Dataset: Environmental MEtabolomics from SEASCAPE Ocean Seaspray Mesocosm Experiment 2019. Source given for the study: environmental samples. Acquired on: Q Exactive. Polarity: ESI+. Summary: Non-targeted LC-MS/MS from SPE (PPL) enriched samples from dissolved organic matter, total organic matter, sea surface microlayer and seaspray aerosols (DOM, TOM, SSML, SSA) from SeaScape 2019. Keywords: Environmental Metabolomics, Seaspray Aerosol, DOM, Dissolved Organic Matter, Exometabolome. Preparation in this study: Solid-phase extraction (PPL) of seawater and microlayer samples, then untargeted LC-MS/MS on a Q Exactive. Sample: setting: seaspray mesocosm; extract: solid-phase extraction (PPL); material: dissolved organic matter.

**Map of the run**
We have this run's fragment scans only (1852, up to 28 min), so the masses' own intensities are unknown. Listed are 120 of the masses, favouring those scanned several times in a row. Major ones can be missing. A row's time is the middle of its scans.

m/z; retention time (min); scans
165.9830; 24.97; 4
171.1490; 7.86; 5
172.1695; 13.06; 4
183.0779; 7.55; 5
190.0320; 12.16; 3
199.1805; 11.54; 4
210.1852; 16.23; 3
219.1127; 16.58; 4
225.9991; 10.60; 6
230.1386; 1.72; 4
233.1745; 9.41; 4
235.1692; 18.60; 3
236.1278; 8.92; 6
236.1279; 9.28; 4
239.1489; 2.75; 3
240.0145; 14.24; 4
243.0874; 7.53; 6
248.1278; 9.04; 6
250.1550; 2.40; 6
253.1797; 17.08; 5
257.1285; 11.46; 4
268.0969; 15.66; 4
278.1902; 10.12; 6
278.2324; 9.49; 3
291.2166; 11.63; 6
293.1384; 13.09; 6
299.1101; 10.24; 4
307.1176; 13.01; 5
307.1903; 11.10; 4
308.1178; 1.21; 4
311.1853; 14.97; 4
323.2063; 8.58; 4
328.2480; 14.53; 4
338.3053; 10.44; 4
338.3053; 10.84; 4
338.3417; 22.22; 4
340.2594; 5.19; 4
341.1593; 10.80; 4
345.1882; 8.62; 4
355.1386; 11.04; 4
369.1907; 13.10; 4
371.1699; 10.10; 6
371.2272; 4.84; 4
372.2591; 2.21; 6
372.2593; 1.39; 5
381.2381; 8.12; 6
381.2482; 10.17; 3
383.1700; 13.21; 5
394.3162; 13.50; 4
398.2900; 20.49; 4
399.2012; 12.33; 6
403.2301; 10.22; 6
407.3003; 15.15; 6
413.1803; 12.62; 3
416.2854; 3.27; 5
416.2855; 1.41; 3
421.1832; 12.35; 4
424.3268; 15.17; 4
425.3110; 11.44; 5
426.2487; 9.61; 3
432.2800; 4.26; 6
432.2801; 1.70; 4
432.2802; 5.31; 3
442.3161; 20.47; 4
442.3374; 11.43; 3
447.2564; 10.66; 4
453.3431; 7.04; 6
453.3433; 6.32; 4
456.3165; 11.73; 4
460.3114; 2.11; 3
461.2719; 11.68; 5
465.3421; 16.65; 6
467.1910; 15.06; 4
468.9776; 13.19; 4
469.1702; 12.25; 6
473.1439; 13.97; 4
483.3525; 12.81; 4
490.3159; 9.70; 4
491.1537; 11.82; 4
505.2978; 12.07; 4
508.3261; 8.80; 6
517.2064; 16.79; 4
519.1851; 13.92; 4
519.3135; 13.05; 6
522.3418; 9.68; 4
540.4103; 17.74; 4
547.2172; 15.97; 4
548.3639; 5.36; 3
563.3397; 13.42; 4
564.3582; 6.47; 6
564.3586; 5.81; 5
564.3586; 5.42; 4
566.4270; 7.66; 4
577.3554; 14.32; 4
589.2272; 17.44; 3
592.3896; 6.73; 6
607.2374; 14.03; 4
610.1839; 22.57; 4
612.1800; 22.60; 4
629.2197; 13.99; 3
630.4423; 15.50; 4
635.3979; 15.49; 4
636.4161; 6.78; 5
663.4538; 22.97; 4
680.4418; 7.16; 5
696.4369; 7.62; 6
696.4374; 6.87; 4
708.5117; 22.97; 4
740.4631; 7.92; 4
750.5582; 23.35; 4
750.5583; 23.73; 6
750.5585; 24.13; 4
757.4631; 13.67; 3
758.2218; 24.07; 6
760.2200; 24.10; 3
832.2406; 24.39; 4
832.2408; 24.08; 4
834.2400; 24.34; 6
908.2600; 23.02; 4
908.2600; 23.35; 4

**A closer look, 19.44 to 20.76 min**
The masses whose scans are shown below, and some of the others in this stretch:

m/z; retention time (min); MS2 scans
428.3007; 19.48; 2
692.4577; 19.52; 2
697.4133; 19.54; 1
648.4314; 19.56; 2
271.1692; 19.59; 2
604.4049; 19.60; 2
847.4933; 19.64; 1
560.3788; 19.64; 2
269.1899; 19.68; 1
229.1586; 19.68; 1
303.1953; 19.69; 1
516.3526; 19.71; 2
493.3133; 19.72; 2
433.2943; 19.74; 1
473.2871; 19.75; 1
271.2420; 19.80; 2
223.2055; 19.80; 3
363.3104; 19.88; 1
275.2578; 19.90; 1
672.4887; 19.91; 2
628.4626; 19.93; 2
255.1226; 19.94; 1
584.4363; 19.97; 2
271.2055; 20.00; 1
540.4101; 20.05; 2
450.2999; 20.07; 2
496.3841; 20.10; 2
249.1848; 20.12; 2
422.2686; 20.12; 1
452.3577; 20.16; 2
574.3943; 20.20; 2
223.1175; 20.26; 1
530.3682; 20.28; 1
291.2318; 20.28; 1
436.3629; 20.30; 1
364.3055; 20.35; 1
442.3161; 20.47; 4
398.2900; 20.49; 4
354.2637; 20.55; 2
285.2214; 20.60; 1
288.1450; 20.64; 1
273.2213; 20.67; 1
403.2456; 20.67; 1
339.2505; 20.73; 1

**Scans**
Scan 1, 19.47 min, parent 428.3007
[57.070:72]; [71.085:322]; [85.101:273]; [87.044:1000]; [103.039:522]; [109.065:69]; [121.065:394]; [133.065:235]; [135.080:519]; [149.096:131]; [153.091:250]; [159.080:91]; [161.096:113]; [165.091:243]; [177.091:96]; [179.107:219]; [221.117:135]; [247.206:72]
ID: [M+NH4]+ of C23H38O6; a weak lead is 2-[2-[2-[2-(4-nonylphenoxy)ethoxy]ethoxy]ethoxy]acetic acid, CCCCCCCCCc1ccc(OCCOCCOCCOCC(=O)O)cc1 or something close to it.
Ranked candidates for C23H38O6 [M+NH4]+: 2-[2-[2-[2-(4-nonylphenoxy)ethoxy]ethoxy]ethoxy]acetic acid, CCCCCCCCCc1ccc(OCCOCCOCCOCC(=O)O)cc1, p=0.11; CCC(C)CCC(CC)c1ccc(OCCOCCOCCOCC(=O)O)cc1, p=0.08; something else, p=0.81
Peak assignments: 57.070 = C4H9+; 71.085 = C5H11+; 85.101 = C6H13+; 87.044 = C4H7O2+; 103.039 = C4H7O3+; 109.065 = C7H9O+; 121.065 = C8H9O+; 133.065 = C9H9O+; 135.080 = C9H11O+; 149.096 = C10H13O+; 153.091 = C9H13O2+; 159.080 = C11H11O+; 161.096 = C11H13O+; 165.091 = C10H13O2+; 177.091 = C11H13O2+; 179.107 = C11H15O2+; 221.117 = C13H17O3+; 247.206 = C17H27O+ loss of C6H15NO5

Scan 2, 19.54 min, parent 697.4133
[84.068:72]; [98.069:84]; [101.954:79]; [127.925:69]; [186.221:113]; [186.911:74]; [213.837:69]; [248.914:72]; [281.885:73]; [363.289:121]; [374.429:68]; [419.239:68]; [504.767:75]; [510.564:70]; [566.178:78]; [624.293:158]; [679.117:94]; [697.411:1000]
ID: Ion formula C35H62NaO12+; adduct and structure open. Another ion of the same compound would help confirm this.

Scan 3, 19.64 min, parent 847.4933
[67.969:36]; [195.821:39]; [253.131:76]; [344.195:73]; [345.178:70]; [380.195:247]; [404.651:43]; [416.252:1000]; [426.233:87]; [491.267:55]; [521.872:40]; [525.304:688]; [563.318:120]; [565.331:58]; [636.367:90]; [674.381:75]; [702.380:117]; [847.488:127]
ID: Likely formula C44H68N6O9 ([M+Na]+, ion C44H68N6NaO9+). This scan alone may not settle the call.
Peak assignments: 253.131 = C14H18N2NaO+; 345.178 = C17H26N2NaO4+; 416.252 = C21H35N3NaO4+; 426.233 = C19H32N5O6+; 565.331 = C25H46N6NaO7+; 847.488 = C44H68N6NaO9+ (precursor)

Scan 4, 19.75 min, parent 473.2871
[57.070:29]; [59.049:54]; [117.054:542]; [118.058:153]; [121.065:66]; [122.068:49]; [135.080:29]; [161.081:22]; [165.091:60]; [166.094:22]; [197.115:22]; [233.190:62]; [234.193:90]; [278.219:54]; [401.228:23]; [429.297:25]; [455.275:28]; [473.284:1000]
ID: Likely formula C26H42O6 ([M+Na]+, ion C26H42NaO6+). This scan alone may not settle the call.
Ranked candidates for C26H42O6 [M+Na]+: CCCC1(C)CC2OC(=O)C=CC(C)CC3(O)OC(CC3(C)O)C(C)C=C(C)CCC2O1, p=0.10; CCCC1(C)CC2OC(=O)C=CC(C)CC(=O)C(C)(O)CC(O)C(C)C=C(C)CCC2O1, p=0.05; something else, p=0.85
Peak assignments: 57.070 = C4H9+; 59.049 = C3H7O+; 117.054 = C5H9O3+; 121.065 = C8H9O+; 135.080 = C9H11O+; 161.081 = C7H13O4+; 165.091 = C10H13O2+; 197.115 = C9H18NaO3+; 233.190 = C16H25O+; 429.297 = C25H42NaO4+ loss of CO2; 455.275 = C26H40NaO5+ loss of H2O; 473.284 = C26H42NaO6+ (precursor)

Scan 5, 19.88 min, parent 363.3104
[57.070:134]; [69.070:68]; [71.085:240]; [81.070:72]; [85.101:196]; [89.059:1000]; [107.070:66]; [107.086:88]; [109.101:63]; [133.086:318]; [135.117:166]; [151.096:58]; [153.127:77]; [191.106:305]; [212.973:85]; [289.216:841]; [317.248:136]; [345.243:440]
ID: [M+H]+ of C20H42O5; a weak lead is 3,6,9,12-Tetraoxatetracosan-1-ol, CCCCCCCCCCCCOCCOCCOCCOCCO or something close to it. Class: Organooxygen compounds.
Ranked candidates for C20H42O5 [M+H]+: 3,6,9,12-Tetraoxatetracosan-1-ol, CCCCCCCCCCCCOCCOCCOCCOCCO, p=0.25; something else, p=0.75
Peak assignments: 57.070 = C4H9+; 69.070 = C5H9+; 71.085 = C5H11+; 81.070 = C6H9+; 85.101 = C6H13+; 107.070 = C4H11O3+; 107.086 = C8H11+; 109.101 = C8H13+; 135.117 = C10H15+; 151.096 = C6H15O4+; 153.127 = C10H17O+

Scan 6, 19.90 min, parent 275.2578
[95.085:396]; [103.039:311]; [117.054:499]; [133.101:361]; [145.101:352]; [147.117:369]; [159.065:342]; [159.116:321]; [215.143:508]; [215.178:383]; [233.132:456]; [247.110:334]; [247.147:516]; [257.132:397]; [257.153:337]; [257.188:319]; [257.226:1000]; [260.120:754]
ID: Ion formula C16H35O3+; adduct and structure open. This scan alone may not settle the call.

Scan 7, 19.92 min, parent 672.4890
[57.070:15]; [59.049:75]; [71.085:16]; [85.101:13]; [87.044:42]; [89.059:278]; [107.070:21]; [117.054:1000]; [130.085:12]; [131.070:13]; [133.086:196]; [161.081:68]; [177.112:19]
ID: [M+NH4]+ of C33H66O12; a weak lead is CCCCCCCCCCCCOCCOCCOCCOCCOCCOCCOCCOCCOCCOCC(=O)OC or something close to it.
Peak assignments: 59.049 = C3H7O+; 87.044 = C4H7O2+; 89.059 = C4H9O2+; 117.054 = C5H9O3+; 133.086 = C6H13O3+; 161.081 = C7H13O4+

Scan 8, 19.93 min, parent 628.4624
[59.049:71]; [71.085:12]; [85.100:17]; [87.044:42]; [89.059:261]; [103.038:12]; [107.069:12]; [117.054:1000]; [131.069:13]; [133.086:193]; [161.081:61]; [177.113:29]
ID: [M+NH4]+ of C31H62O11; a weak lead is CCCCCCCCCCCCOCCOCCOCCOCCOCCOCCOCCOCCOCC(=O)OC or something close to it.
Peak assignments: 59.049 = C3H7O+; 87.044 = C4H7O2+; 89.059 = C4H9O2+; 117.054 = C5H9O3+; 133.086 = C6H13O3+; 161.081 = C7H13O4+

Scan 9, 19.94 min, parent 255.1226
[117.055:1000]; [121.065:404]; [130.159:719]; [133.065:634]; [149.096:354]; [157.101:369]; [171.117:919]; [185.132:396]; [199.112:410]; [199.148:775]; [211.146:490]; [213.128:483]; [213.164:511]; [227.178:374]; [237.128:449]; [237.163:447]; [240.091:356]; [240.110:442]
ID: Ion formula C13H19O5+; adduct and structure open. This scan alone may not settle the call.

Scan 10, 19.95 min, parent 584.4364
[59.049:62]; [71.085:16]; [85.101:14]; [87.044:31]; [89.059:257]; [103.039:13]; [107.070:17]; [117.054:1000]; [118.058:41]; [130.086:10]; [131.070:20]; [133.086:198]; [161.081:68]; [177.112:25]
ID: [M+NH4]+ of C29H58O10; a weak lead is CCCCCCCCCCCCOCCOCCOCCOCCOCCOCCOCCOCC(=O)OC or something close to it.
Peak assignments: 59.049 = C3H7O+; 89.059 = C4H9O2+; 117.054 = C5H9O3+; 133.086 = C6H13O3+; 161.081 = C7H13O4+

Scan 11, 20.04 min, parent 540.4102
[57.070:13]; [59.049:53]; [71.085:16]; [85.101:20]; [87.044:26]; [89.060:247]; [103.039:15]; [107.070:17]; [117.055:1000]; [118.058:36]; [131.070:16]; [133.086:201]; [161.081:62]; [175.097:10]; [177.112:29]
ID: Likely CCCCCCCCCCCCOCCOCCOCCOCCOCCOCCOCC(=O)OC or a close isomer (C27H54O9, [M+NH4]+). Class: Carboxylic acids and derivatives.
Peak assignments: 59.049 = C3H7O+; 89.060 = C4H9O2+; 117.055 = C5H9O3+; 133.086 = C6H13O3+; 161.081 = C7H13O4+

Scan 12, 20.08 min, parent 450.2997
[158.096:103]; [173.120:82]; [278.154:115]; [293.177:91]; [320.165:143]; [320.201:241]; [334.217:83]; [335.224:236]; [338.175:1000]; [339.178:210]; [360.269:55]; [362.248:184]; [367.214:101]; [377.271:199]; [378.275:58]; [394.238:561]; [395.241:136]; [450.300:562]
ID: Likely formula C29H39NO3 ([M+H]+, ion C29H40NO3+).
Peak assignments: 158.096 = C11H12N+; 278.154 = C19H20NO+ loss of C10H20O2; 320.165 = C21H22NO2+ loss of C8H18O; 320.201 = C22H26NO+ loss of C7H14O2; 334.217 = C23H28NO+ loss of C6H12O2; 335.224 = C23H29NO+•; 338.175 = C21H24NO3+ loss of C8H16; 360.269 = C26H34N+ loss of C3H6O3; 362.248 = C25H32NO+ loss of C4H8O2; 367.214 = C23H29NO3+•; 377.271 = C26H35NO+•; 394.238 = C25H32NO3+ loss of C4H8; 450.300 = C29H40NO3+ (precursor)

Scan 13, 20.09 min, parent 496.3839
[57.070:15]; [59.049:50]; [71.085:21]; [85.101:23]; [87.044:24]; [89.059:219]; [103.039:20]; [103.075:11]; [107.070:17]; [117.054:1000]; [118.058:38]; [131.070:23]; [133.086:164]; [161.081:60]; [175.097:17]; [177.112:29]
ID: Likely CCCCCCCCCCCCOCCOCCOCCOCCOCCOCC(=O)OC or a close isomer (C25H50O8, [M+NH4]+). Class: Carboxylic acids and derivatives.
Peak assignments: 59.049 = C3H7O+; 89.059 = C4H9O2+; 117.054 = C5H9O3+; 133.086 = C6H13O3+; 161.081 = C7H13O4+

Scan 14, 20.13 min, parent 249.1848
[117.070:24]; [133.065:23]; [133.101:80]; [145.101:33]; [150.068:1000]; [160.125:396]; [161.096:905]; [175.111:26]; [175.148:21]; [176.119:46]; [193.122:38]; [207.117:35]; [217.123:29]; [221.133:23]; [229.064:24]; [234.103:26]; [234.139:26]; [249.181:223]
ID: Likely formula C16H24O2 ([M+H]+, ion C16H25O2+).
Peak assignments: 133.101 = C10H13+ loss of C6H12O2; 150.068 = C9H10O2+•; 160.125 = C12H16+•; 161.096 = C11H13O+ loss of C5H12O

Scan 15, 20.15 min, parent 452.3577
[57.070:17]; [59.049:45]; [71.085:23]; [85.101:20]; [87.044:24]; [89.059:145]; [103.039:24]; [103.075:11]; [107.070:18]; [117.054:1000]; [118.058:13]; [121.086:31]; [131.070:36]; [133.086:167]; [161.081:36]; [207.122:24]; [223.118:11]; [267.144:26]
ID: [M+NH4]+ of C23H46O7; a weak lead is CCCCCCCCCCCCOCCOCCOCCOCCOCC(=O)OC or something close to it. Class: Carboxylic acids and derivatives.
Peak assignments: 59.049 = C3H7O+; 89.059 = C4H9O2+; 117.054 = C5H9O3+; 133.086 = C6H13O3+

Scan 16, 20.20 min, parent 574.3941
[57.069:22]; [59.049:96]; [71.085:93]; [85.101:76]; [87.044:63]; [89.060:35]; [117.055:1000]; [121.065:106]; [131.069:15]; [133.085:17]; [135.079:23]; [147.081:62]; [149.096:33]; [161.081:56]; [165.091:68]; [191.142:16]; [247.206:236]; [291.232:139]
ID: [M+NH4]+ of C30H52O9; a weak lead is CCCCCCCCCc1ccc(OCCOCCOCCOCCOCCOCCOCC(=O)OC)cc1 or something close to it. Class: Phenol ethers.
Ranked candidates for C30H52O9 [M+NH4]+: CCCCCCCCCc1ccc(OCCOCCOCCOCCOCCOCCOCC(=O)OC)cc1, p=0.41; CCCCCCCCCc1ccc(OCCOCCOCCOCCOCCOCCOCCC(=O)O)cc1, p=0.19; something else, p=0.40
Peak assignments: 59.049 = C3H7O+; 71.085 = C5H11+; 85.101 = C6H13+; 87.044 = C4H7O2+; 117.055 = C5H9O3+; 121.065 = C8H9O+; 147.081 = C10H11O+; 161.081 = C7H13O4+; 165.091 = C10H13O2+; 247.206 = C17H27O+; 291.232 = C19H31O2+

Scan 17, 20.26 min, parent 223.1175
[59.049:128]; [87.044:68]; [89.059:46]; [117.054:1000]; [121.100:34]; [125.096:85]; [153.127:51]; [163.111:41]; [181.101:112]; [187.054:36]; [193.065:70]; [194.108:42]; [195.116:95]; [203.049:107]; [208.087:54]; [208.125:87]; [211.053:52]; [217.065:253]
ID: Likely formula C9H18O6 ([M+H]+, ion C9H19O6+).
Peak assignments: 59.049 = C3H7O+ loss of C6H12O5; 87.044 = C4H7O2+ loss of C5H12O4; 89.059 = C4H9O2+ loss of C5H10O4; 117.054 = C5H9O3+ loss of C4H10O3; 125.096 = C8H13O+

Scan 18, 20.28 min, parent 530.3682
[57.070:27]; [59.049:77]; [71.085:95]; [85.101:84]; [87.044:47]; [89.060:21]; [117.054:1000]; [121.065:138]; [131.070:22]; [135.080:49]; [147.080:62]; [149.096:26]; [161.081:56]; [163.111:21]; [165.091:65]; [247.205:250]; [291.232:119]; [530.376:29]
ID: [M+NH4]+ of C28H48O8; a weak lead is CCCCCCCCCc1ccc(OCCOCCOCCOCCOCCOCC(=O)OC)cc1 or something close to it.
Ranked candidates for C28H48O8 [M+NH4]+: CCCCCCCCCc1ccc(OCCOCCOCCOCCOCCOCC(=O)OC)cc1, p=0.27; CCCCCCC(C)(C)c1ccc(OCCOCCOCCOCCOCCOCC(=O)OC)cc1 (in silico), p=0.09; something else, p=0.64
Peak assignments: 59.049 = C3H7O+; 71.085 = C5H11+; 85.101 = C6H13+; 87.044 = C4H7O2+; 117.054 = C5H9O3+; 121.065 = C8H9O+; 135.080 = C9H11O+; 147.080 = C10H11O+; 161.081 = C7H13O4+; 165.091 = C10H13O2+; 247.205 = C17H27O+; 291.232 = C19H31O2+

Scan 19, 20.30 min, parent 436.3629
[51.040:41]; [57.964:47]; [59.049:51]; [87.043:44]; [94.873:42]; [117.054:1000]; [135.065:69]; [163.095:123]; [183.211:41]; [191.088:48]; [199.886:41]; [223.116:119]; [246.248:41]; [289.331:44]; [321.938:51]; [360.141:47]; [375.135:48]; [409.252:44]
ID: Likely formula C23H46O6 ([M+NH4]+, ion C23H50NO6+). This scan alone may not settle the call.
Ranked candidates for C23H46O6 [M+NH4]+: CCCCCCCCCCCCCCOCCOCCOCCOCC(=O)OC (in silico), p=0.18; something else, p=0.82
Peak assignments: 59.049 = C3H7O+; 87.043 = C4H7O2+; 117.054 = C5H9O3+; 135.065 = C5H11O4+; 163.095 = C7H15O4+; 183.211 = C13H27+

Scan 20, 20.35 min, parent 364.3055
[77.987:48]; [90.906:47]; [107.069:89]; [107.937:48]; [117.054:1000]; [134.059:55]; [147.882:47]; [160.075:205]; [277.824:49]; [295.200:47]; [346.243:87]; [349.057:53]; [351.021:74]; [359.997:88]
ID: Tentative composition C19H42NO5+. This scan alone may not settle the call.
Peak assignments: 107.069 = C4H11O3+; 117.054 = C5H9O3+

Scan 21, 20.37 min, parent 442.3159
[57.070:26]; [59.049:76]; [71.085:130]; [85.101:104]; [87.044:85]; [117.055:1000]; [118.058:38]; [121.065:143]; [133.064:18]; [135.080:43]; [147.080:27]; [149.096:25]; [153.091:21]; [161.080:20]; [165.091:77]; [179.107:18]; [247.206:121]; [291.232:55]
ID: [M+NH4]+ of C24H40O6; a weak lead is CCCCCCCCCc1ccc(OCCOCCOCCOCC(=O)OC)cc1 or something close to it. Class: Phenol ethers.
Ranked candidates for C24H40O6 [M+NH4]+: CCCCCCCCCc1ccc(OCCOCCOCCOCC(=O)OC)cc1, p=0.43; CCCCCCC(C)(C)c1ccc(OCCOCCOCCOCC(=O)OC)cc1 (in silico), p=0.04; something else, p=0.53
Peak assignments: 59.049 = C3H7O+; 71.085 = C5H11+; 85.101 = C6H13+; 87.044 = C4H7O2+; 117.055 = C5H9O3+; 121.065 = C8H9O+; 135.080 = C9H11O+; 165.091 = C10H13O2+; 247.206 = C17H27O+ loss of C7H17NO5; 291.232 = C19H31O2+ loss of C5H13NO4

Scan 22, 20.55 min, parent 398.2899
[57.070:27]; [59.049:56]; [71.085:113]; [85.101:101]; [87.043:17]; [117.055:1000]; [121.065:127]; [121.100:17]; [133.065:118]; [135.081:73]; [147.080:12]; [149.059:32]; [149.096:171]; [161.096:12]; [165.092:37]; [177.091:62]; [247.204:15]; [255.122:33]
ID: Ion formula C22H40NO5+; adduct and structure open. Class: Phenol ethers.
Peak assignments: 59.049 = C3H7O+; 71.085 = C5H11+; 85.101 = C6H13+; 117.055 = C5H9O3+; 121.065 = C8H9O+; 133.065 = C9H9O+; 135.081 = C9H11O+; 149.096 = C10H13O+; 177.091 = C11H13O2+

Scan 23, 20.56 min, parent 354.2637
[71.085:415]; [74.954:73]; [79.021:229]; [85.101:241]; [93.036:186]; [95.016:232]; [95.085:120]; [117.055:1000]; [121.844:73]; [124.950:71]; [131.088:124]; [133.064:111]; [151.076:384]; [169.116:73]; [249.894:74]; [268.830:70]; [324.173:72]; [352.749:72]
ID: Ion formula C20H36NO4+; adduct and structure open.
Peak assignments: 71.085 = C5H11+; 85.101 = C6H13+; 95.085 = C7H11+; 117.055 = C5H9O3+; 133.064 = C9H9O+; 151.076 = C9H11O2+

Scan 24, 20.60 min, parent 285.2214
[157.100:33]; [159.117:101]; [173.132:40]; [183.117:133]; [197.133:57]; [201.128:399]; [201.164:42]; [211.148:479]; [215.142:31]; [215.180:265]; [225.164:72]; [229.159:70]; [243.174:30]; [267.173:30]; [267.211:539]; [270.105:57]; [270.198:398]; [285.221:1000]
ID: Ion formula C20H29O+; adduct and structure open.
Peak assignments: 157.100 = C12H13+ loss of C8H16O; 159.117 = C12H15+ loss of C8H14O; 173.132 = C13H17+ loss of C7H12O; 183.117 = C14H15+ loss of C6H14O; 197.133 = C15H17+ loss of C5H12O; 201.128 = C14H17O+ loss of C6H12; 201.164 = C15H21+ loss of C5H8O; 211.148 = C16H19+ loss of C4H10O; 215.142 = C15H19O+ loss of C5H10; 215.180 = C16H23+ loss of C4H6O; 229.159 = C16H21O+ loss of C4H8; 243.174 = C17H23O+ loss of C3H6; 267.211 = C20H27+ loss of H2O; 270.198 = C19H26O+•; 285.221 = C20H29O+ (precursor)

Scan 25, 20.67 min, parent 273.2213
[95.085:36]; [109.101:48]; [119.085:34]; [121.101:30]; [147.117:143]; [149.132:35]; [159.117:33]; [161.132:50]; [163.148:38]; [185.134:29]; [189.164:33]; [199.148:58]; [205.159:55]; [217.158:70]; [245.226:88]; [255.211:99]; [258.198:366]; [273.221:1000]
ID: Ion formula C19H29O+; adduct and structure open.
Peak assignments: 95.085 = C7H11+ loss of C12H18O; 109.101 = C8H13+ loss of C11H16O; 119.085 = C9H11+ loss of C10H18O; 121.101 = C9H13+ loss of C10H16O; 147.117 = C11H15+ loss of C8H14O; 149.132 = C11H17+ loss of C8H12O; 159.117 = C12H15+ loss of C7H14O; 161.132 = C12H17+ loss of C7H12O; 163.148 = C12H19+ loss of C7H10O; 189.164 = C14H21+ loss of C5H8O; 199.148 = C15H19+ loss of C4H10O; 205.159 = C14H21O+ loss of C5H8; 217.158 = C15H21O+ loss of C4H8; 245.226 = C18H29+ loss of CO; 255.211 = C19H27+ loss of H2O; 258.198 = C18H26O+•; 273.221 = C19H29O+ (precursor)

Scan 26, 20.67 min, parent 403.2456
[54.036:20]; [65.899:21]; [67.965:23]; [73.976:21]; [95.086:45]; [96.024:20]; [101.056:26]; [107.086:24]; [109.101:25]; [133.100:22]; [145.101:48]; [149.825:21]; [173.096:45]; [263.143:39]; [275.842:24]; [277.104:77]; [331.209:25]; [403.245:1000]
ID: Tentative composition C22H36NaO5+.
Peak assignments: 95.086 = C7H11+; 107.086 = C8H11+; 109.101 = C8H13+; 133.100 = C10H13+; 145.101 = C11H13+; 173.096 = C12H13O+; 277.104 = C13H18NaO5+ loss of C9H18; 403.245 = C22H36NaO5+ (precursor)

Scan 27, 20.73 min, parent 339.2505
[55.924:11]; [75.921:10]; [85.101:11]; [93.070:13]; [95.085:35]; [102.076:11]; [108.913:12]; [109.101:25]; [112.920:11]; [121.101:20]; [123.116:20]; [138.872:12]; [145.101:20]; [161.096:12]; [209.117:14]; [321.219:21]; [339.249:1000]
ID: [M+Na]+ of C18H36O4; a weak lead is 9,10-Dihydroxystearic acid, CCCCCCCCC(O)C(O)CCCCCCCC(=O)O or something close to it.
Ranked candidates for C18H36O4 [M+Na]+: 9,10-Dihydroxystearic acid, CCCCCCCCC(O)C(O)CCCCCCCC(=O)O, p=0.39; something else, p=0.61
Peak assignments: 85.101 = C6H13+; 93.070 = C7H9+; 95.085 = C7H11+; 109.101 = C8H13+; 121.101 = C9H13+; 123.116 = C9H15+; 145.101 = C11H13+; 339.249 = C18H36NaO4+ (precursor)

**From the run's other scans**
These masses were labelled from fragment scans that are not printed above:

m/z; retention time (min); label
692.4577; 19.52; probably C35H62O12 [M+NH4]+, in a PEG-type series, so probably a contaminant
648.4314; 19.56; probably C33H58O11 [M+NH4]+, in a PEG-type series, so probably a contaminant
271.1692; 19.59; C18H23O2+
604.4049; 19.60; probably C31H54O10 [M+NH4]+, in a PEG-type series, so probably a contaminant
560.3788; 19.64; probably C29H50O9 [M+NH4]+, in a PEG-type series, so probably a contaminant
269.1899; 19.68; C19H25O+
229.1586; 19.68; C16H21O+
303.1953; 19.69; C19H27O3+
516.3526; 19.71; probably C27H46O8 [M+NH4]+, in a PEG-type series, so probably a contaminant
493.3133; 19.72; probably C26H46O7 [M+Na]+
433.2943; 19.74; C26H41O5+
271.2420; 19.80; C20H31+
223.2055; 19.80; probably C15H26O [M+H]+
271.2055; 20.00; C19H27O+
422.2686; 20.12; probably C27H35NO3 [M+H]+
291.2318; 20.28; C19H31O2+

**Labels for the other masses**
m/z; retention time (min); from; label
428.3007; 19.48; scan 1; tentatively 2-[2-[2-[2-(4-nonylphenoxy)ethoxy]ethoxy]ethoxy]acetic acid or an isomer, C23H38O6 [M+NH4]+, usually a lab contaminant
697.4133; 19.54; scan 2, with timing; probably [M+Na]+ of the molecule that gives 692.4577 (C35H62O12), in a PEG-type series, so probably a contaminant
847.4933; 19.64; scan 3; probably C44H68N6O9 [M+Na]+
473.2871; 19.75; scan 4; probably C26H42O6 [M+Na]+
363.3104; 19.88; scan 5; tentatively 3,6,9,12-Tetraoxatetracosan-1-ol or an isomer, C20H42O5 [M+H]+, usually a lab contaminant
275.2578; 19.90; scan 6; probably C16H35O3+
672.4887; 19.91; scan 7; tentatively CCCCCCCCCCCCOCCOCCOCCOCCOCCOCCOCCOCCOCCOCC(=O)OC or an isomer, C33H66O12 [M+NH4]+, usually a lab contaminant
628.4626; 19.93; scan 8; tentatively CCCCCCCCCCCCOCCOCCOCCOCCOCCOCCOCCOCCOCC(=O)OC or an isomer, C31H62O11 [M+NH4]+, usually a lab contaminant
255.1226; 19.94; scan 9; probably C13H19O5+
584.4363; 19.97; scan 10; tentatively CCCCCCCCCCCCOCCOCCOCCOCCOCCOCCOCCOCC(=O)OC or an isomer, C29H58O10 [M+NH4]+, usually a lab contaminant
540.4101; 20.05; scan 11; likely CCCCCCCCCCCCOCCOCCOCCOCCOCCOCCOCC(=O)OC or an isomer, C27H54O9 [M+NH4]+, usually a lab contaminant
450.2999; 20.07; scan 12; probably C29H39NO3 [M+H]+
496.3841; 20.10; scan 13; likely CCCCCCCCCCCCOCCOCCOCCOCCOCCOCC(=O)OC or an isomer, C25H50O8 [M+NH4]+, usually a lab contaminant
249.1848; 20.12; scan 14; probably C16H24O2 [M+H]+
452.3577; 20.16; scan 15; tentatively CCCCCCCCCCCCOCCOCCOCCOCCOCC(=O)OC or an isomer, C23H46O7 [M+NH4]+, usually a lab contaminant
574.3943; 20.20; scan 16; tentatively CCCCCCCCCc1ccc(OCCOCCOCCOCCOCCOCCOCC(=O)OC)cc1 or an isomer, C30H52O9 [M+NH4]+, usually a lab contaminant
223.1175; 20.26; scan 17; probably C9H18O6 [M+H]+
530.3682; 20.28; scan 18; tentatively CCCCCCCCCc1ccc(OCCOCCOCCOCCOCCOCC(=O)OC)cc1 or an isomer, C28H48O8 [M+NH4]+, usually a lab contaminant
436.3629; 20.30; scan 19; probably C23H46O6 [M+NH4]+
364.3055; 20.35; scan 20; tentatively C19H42NO5+
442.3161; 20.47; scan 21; tentatively CCCCCCCCCc1ccc(OCCOCCOCCOCC(=O)OC)cc1 or an isomer, C24H40O6 [M+NH4]+, usually a lab contaminant
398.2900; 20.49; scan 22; C22H40NO5+
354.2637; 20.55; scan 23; C20H36NO4+
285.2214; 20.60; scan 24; C20H29O+
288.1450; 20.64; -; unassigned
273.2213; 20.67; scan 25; C19H29O+
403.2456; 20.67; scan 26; tentatively C22H36NaO5+
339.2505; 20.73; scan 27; tentatively 9,10-Dihydroxystearic acid or an isomer, C18H36O4 [M+Na]+

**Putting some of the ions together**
- At 19.52 min, 2 masses probably come from one molecule, C35H62O12, in a PEG-type series, so probably a contaminant: 692.4577 [M+NH4]+ and 697.4133 [M+Na]+.